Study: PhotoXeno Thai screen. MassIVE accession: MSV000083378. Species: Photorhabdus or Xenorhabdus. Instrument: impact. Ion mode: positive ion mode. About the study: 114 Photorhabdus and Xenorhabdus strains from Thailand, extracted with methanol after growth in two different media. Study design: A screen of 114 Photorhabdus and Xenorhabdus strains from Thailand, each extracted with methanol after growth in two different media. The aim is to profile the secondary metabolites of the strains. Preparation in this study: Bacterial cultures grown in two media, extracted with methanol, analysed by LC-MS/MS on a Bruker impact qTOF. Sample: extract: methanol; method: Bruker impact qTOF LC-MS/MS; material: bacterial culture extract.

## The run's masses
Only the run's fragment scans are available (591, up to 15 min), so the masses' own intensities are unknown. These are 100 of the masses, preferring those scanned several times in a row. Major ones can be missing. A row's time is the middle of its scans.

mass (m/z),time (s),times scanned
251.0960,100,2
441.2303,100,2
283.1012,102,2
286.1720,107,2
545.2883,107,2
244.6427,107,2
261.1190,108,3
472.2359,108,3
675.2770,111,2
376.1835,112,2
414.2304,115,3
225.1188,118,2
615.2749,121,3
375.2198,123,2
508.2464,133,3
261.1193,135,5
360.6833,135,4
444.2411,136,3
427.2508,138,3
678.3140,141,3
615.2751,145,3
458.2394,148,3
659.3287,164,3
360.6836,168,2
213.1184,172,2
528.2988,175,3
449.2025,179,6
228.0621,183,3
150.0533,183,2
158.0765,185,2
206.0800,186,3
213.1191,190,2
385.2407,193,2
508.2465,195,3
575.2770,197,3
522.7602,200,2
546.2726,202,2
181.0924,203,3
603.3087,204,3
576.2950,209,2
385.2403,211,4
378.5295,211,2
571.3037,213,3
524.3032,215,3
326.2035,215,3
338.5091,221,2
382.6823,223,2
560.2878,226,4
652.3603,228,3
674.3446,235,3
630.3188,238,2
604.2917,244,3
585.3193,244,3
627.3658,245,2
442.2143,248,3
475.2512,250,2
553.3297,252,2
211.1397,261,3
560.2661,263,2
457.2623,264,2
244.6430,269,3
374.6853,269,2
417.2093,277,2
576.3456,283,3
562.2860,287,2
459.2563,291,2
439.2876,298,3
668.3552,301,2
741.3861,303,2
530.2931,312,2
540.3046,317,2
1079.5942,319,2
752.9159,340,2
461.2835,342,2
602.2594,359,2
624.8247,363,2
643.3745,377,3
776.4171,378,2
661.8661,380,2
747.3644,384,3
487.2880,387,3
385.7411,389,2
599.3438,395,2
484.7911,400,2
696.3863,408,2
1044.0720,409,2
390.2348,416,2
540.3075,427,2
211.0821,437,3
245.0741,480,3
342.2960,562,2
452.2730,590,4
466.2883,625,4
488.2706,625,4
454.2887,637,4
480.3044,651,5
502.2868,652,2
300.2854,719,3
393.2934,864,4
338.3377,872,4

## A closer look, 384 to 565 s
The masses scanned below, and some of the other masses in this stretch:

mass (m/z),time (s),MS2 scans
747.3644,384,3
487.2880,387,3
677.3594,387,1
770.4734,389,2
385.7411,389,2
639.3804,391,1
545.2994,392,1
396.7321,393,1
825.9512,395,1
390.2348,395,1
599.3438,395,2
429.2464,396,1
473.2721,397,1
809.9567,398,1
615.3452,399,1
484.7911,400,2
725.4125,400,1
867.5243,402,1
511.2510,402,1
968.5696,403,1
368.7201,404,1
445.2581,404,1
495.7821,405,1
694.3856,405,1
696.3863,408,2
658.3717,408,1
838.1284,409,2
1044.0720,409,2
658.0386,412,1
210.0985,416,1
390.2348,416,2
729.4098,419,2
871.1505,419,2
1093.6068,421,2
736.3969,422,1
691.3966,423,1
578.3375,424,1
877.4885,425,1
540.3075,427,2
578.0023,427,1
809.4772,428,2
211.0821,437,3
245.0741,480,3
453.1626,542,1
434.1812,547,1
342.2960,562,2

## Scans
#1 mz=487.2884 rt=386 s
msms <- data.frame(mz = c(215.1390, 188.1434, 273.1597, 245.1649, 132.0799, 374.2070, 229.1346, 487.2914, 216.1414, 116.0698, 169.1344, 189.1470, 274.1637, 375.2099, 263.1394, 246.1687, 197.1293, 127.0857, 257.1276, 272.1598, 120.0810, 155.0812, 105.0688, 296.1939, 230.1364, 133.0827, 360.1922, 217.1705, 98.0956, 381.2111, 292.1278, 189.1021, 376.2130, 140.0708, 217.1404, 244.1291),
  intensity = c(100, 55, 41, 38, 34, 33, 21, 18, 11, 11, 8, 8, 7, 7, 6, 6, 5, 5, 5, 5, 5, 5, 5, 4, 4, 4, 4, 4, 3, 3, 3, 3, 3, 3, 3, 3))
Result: Ion C26H39N4O5+, likely [M+H]+ of C26H38N4O5; structure open.
Assigned peaks:
m/z 105.0688 C8H9+
m/z 116.0698 C5H10NO2+
m/z 127.0857 C6H11N2O+
m/z 132.0799 C9H10N+
m/z 155.0812 C7H11N2O2+
m/z 169.1344 C9H17N2O+
m/z 188.1434 C13H18N+
m/z 215.1390 C10H19N2O3+
m/z 229.1346 C14H17N2O+
m/z 245.1649 C15H21N2O+
m/z 257.1276 C15H17N2O2+
m/z 273.1597 C16H21N2O2+
m/z 296.1939 C15H26N3O3+
m/z 487.2914 precursor

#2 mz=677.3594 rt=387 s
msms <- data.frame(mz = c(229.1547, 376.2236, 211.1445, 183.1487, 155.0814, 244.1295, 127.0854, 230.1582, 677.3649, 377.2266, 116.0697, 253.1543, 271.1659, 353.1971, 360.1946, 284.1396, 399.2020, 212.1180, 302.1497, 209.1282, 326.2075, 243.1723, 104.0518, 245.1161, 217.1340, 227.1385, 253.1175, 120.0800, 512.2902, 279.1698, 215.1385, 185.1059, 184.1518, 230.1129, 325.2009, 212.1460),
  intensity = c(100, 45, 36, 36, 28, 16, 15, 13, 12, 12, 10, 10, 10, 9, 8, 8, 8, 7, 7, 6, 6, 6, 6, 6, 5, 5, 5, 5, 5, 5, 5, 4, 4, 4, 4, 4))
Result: Ion C36H49N6O7+, likely [M+H]+ of C36H48N6O7; structure open. Likely class: Polypeptides.
Assigned peaks:
m/z 116.0697 C5H10NO2+
m/z 127.0854 C6H11N2O+
m/z 155.0814 C7H11N2O2+
m/z 185.1059 C12H13N2+
m/z 209.1282 C11H17N2O2+
m/z 212.1180 C13H14N3+
m/z 215.1385 C10H19N2O3+
m/z 217.1340 C13H17N2O+
m/z 227.1385 C11H19N2O3+
m/z 243.1723 C17H23O+
m/z 360.1946 C24H26NO2+
m/z 512.2902 C32H38N3O3+
m/z 677.3649 precursor
Possible structures for C36H48N6O7 [M+H]+ (probability):
CC(C)CC(NC(=O)C1CCCN1C(=O)C(Cc1ccccc1)NC(=O)C1CCCN1C(=O)CN)C(=O)NC(Cc1ccccc1)C(=O)O (in silico): 0.07
CCC(C)C(NC(=O)C1CCCN1C(=O)C(Cc1ccccc1)NC(=O)C1CCCN1C(=O)CN)C(=O)NC(Cc1ccccc1)C(=O)O (in silico): 0.04
not listed: 0.89

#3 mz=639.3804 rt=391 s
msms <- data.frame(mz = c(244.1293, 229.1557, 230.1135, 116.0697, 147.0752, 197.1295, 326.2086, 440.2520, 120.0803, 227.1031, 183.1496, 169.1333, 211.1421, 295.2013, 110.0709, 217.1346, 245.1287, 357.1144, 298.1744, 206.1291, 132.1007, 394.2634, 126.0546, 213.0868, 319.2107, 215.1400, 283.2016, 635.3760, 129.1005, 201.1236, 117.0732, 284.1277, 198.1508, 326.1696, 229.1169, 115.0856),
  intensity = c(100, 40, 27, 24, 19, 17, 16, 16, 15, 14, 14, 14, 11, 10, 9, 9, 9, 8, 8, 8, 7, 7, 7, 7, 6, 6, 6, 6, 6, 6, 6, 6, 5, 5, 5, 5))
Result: Small ions: 116.0697 C5H10NO2+, 115.0856 C5H11N2O+. No formula scored well. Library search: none.

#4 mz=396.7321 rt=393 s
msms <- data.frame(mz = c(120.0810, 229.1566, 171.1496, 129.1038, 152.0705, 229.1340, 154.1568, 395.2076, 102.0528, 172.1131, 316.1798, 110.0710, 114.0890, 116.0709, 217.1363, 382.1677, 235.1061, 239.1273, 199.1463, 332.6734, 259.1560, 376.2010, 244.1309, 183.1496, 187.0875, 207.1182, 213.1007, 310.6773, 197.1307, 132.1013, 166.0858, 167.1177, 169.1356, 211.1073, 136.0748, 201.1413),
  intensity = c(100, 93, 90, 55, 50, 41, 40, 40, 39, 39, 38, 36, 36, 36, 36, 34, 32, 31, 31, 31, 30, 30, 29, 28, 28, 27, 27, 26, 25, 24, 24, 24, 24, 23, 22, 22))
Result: Small ions: 154.1568 C10H20N+, 116.0709 C5H10NO2+, 102.0528 C4H8NO2+. No formula scored well. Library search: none.

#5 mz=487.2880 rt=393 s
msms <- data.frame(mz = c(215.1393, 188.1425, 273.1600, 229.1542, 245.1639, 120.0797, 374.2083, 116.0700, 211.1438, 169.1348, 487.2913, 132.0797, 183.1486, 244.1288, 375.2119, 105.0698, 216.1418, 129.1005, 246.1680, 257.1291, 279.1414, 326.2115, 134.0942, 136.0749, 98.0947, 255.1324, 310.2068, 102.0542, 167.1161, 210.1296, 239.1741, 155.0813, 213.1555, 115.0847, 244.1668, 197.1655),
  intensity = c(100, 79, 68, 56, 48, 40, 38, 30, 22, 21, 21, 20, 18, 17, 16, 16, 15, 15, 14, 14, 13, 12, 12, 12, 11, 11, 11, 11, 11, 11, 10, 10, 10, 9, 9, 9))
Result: Ion C26H39N4O5+, likely [M+H]+ of C26H38N4O5; structure open. A better scan would help confirm this.
Assigned peaks:
m/z 98.0947 C6H12N+
m/z 102.0542 C4H8NO2+
m/z 105.0698 C8H9+
m/z 115.0847 C5H11N2O+
m/z 116.0700 C5H10NO2+
m/z 132.0797 C9H10N+
m/z 134.0942 C9H12N+
m/z 136.0749 C8H10NO+
m/z 155.0813 C7H11N2O2+
m/z 167.1161 C9H15N2O+
m/z 188.1425 C13H18N+
m/z 197.1655 C11H21N2O+
m/z 211.1438 C11H19N2O2+
m/z 229.1542 C11H21N2O3+
m/z 239.1741 C13H23N2O2+
m/z 245.1639 C15H21N2O+
m/z 255.1324 C12H19N2O4+
m/z 273.1600 C16H21N2O2+
m/z 279.1414 C13H19N4O3+
m/z 326.2115 C21H28NO2+
m/z 487.2913 precursor

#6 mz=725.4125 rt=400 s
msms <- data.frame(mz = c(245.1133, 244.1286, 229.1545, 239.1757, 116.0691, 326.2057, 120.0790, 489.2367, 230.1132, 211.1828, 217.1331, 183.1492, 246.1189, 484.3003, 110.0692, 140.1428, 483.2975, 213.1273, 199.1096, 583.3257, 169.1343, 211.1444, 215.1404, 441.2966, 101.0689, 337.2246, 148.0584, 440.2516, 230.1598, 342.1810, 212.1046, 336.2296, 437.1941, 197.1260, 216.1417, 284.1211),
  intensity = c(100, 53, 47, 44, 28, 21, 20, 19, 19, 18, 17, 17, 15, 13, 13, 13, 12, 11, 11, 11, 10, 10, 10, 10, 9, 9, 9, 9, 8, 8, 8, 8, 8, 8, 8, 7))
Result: Small ions: 169.1343 C9H17N2O+, 140.1428 C9H18N+, 116.0691 C5H10NO2+, 101.0689 C4H9N2O+. No formula scored well. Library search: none.

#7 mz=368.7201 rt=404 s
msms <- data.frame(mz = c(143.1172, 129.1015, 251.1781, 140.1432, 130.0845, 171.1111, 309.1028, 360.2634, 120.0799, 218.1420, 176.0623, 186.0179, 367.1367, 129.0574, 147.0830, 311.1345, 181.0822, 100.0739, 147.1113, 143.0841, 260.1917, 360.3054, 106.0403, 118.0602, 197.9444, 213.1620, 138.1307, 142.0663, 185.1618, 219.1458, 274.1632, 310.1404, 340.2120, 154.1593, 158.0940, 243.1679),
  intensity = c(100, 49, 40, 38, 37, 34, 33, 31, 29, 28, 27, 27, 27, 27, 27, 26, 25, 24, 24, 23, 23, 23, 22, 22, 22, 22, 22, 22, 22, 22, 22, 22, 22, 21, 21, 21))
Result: Small ions: 154.1593 C10H20N+, 140.1432 C9H18N+. No formula scored well. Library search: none.

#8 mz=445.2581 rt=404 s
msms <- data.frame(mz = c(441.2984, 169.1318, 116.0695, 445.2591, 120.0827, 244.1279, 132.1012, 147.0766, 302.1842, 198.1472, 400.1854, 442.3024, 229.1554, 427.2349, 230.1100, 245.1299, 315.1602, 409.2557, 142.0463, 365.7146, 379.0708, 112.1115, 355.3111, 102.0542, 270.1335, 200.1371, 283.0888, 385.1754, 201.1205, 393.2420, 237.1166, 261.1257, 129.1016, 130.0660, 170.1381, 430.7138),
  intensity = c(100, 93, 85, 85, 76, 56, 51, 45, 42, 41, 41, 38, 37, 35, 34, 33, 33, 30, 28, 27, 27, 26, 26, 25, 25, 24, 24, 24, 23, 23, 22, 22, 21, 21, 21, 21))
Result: Small ions: 116.0695 C5H10NO2+, 112.1115 C7H14N+, 102.0542 C4H8NO2+. No formula scored well. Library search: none.

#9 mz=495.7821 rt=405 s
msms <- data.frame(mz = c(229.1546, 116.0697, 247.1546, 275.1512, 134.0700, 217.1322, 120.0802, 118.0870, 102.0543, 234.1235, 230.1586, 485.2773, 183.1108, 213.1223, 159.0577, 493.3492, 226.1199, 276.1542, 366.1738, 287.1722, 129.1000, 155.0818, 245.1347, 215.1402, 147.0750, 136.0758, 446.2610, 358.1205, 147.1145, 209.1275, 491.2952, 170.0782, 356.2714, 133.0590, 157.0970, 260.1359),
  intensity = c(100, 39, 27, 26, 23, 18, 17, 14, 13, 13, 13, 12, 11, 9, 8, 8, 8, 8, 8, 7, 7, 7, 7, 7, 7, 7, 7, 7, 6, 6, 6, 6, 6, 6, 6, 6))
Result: Small ions: 118.0870 C5H12NO2+, 116.0697 C5H10NO2+, 102.0543 C4H8NO2+. No formula scored well. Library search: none.

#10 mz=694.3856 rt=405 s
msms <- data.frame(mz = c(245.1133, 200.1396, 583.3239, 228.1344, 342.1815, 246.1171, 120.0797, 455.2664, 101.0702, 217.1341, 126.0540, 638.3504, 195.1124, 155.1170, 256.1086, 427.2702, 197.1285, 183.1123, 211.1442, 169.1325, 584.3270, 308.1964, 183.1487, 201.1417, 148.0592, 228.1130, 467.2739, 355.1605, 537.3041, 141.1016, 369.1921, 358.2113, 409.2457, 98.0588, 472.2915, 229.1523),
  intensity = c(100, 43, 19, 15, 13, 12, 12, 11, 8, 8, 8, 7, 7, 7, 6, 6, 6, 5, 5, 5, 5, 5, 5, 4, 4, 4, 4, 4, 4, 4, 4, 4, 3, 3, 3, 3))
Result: Small ions: 101.0702 C4H9N2O+. Candidate ion formulas, none certain: C31H52N9O9+, score 0.14. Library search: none.

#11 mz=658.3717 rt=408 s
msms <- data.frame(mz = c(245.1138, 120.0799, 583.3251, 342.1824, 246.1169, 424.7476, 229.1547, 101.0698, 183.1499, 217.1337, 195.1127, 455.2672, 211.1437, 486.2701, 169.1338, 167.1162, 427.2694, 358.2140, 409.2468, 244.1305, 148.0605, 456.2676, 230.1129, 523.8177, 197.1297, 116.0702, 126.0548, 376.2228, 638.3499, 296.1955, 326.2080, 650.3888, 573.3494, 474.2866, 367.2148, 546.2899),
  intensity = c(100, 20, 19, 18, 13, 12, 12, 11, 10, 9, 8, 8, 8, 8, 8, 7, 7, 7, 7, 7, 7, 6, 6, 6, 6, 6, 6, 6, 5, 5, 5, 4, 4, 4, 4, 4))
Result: Small ions: 116.0702 C5H10NO2+, 101.0698 C4H9N2O+. No formula scored well. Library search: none.

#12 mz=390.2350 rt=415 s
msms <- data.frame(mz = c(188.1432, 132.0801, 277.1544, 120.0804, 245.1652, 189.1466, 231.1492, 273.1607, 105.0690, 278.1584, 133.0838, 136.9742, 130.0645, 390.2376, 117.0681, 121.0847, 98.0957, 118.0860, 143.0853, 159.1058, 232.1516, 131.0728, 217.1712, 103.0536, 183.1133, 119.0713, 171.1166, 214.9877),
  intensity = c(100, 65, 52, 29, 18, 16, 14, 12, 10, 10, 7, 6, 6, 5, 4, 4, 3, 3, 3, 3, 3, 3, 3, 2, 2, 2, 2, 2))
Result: Ion formula probably C21H32N3O4+.
Assigned peaks:
m/z 105.0690 C8H9+
m/z 117.0681 C9H9+
m/z 130.0645 C9H8N+
m/z 132.0801 C9H10N+
m/z 188.1432 C13H18N+
m/z 231.1492 C14H19N2O+
m/z 245.1652 C15H21N2O+
m/z 273.1607 C16H21N2O2+
m/z 390.2376 precursor

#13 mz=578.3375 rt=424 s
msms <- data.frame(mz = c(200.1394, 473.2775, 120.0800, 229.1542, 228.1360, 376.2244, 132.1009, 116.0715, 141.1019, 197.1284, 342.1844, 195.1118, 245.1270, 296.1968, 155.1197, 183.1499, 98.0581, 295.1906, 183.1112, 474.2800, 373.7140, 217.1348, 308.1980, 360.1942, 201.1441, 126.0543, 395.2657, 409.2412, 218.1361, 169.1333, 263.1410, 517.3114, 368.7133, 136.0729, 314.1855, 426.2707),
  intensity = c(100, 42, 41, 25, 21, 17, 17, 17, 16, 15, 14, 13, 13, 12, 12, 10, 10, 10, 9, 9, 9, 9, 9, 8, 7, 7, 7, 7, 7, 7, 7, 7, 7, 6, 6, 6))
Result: Small ions: 116.0715 C5H10NO2+. No formula scored well. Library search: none.

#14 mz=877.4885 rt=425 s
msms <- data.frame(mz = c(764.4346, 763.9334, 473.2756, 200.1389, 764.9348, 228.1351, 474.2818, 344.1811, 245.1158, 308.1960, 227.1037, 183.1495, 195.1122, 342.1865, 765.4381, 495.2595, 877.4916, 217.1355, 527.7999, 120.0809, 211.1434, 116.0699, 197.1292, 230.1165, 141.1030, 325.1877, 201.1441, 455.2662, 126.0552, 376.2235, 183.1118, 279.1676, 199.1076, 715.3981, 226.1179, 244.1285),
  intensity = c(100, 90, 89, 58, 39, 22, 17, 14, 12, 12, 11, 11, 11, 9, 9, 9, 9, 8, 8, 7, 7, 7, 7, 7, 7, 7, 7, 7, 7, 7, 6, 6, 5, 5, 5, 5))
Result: Small ions: 141.1030 C7H13N2O+, 116.0699 C5H10NO2+. No formula scored well. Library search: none.

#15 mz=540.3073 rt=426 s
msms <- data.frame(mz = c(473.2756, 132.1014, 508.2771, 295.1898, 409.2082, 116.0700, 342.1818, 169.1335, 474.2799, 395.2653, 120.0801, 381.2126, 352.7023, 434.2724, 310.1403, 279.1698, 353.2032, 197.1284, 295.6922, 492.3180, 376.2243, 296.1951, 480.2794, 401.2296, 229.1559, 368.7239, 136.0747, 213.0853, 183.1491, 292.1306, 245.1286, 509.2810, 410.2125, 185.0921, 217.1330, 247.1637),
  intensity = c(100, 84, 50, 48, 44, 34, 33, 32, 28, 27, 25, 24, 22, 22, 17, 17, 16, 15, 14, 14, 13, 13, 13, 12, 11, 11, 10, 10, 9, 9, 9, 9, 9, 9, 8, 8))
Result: Losses from the precursor: CH4O to 508.2771. Small ions: 116.0700 C5H10NO2+. No formula scored well. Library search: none.

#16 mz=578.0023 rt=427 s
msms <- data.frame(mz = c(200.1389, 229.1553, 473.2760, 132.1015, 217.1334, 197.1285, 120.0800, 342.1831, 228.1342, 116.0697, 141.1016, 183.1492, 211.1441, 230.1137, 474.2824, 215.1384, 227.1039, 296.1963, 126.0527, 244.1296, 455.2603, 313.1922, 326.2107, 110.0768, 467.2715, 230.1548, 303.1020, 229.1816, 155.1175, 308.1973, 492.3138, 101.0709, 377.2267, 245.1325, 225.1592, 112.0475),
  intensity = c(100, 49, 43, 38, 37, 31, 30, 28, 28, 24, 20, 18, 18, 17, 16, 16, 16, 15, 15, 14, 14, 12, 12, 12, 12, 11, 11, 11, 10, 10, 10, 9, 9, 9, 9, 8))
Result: Small ions: 116.0697 C5H10NO2+, 101.0709 C4H9N2O+. No formula scored well. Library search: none.

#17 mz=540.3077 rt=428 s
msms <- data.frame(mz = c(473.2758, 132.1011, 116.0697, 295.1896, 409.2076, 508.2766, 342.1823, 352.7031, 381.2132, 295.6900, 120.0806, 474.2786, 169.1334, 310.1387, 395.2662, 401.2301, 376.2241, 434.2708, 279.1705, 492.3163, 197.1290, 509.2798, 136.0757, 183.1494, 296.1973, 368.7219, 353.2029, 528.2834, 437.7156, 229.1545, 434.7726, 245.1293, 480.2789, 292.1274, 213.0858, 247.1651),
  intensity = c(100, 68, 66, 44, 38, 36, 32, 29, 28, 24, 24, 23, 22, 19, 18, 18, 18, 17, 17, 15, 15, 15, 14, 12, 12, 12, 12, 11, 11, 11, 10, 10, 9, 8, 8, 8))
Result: Small ions: 116.0697 C5H10NO2+. Candidate ion formulas, none certain: C28H47NO7P+, score 0.12. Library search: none.

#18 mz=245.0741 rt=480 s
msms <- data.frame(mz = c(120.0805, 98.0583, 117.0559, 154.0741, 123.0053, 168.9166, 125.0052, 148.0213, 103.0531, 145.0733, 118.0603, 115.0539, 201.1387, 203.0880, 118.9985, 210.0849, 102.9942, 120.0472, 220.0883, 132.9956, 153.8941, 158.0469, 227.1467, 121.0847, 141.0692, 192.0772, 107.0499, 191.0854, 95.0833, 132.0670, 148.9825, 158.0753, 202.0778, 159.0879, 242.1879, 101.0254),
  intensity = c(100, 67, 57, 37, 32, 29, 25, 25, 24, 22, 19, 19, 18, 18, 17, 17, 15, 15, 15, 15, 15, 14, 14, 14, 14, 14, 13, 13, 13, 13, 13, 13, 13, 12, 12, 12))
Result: Candidate ion formulas, none certain: C10H11F2N2O3+, score 0.17; C9H13N2O6+, score 0.16. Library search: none.

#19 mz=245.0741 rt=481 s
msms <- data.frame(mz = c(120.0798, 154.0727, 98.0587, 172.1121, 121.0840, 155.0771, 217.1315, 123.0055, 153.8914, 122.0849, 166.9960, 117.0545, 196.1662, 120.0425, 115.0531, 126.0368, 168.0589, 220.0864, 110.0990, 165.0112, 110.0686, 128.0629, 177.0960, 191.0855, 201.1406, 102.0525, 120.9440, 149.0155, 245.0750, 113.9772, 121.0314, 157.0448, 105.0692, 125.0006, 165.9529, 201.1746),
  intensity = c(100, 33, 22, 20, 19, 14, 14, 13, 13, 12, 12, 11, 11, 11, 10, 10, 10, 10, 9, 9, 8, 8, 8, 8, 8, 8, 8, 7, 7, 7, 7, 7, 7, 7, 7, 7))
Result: Small ions: 102.0525 C4H8NO2+. Candidate ion formulas, none certain: C9H13N2O6+, score 0.13. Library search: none.

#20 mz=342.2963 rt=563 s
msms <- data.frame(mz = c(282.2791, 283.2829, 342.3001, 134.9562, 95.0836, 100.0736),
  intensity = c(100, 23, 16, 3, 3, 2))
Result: Ion C20H40NO3+, likely [M+H]+ of C20H39NO3; structure open.
Assigned peaks:
m/z 282.2791 C18H36NO+
m/z 342.3001 precursor

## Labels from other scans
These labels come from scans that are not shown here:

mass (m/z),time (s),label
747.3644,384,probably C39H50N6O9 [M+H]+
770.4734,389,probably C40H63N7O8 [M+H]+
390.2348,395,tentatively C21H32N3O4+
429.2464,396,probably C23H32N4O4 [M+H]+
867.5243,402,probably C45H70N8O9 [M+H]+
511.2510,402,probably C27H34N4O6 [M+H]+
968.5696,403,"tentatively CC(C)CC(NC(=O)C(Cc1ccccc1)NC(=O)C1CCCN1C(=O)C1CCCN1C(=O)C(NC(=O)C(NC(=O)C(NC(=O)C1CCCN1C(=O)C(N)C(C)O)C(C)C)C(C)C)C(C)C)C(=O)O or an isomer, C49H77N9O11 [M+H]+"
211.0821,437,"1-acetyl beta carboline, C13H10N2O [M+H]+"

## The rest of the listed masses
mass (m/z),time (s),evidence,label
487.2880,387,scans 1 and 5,probably C26H38N4O5 [M+H]+
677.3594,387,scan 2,probably C36H48N6O7 [M+H]+
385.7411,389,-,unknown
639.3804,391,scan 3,unknown
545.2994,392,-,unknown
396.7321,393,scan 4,unknown
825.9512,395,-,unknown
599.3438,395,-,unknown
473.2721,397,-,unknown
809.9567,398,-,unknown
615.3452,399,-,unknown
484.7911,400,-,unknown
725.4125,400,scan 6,unknown
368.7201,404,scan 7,unknown
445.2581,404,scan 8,unknown
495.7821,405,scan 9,unknown
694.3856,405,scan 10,unknown
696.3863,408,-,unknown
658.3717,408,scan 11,unknown
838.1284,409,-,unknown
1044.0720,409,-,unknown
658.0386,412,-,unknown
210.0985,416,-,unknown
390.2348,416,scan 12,tentatively C21H32N3O4+
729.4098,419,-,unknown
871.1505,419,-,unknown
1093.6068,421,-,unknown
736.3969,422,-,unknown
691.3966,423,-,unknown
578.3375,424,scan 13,unknown
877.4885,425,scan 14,unknown
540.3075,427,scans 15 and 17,unknown
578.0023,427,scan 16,unknown
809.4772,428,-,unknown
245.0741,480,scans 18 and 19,unknown
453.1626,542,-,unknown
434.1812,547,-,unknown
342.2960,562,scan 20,probably C20H39NO3 [M+H]+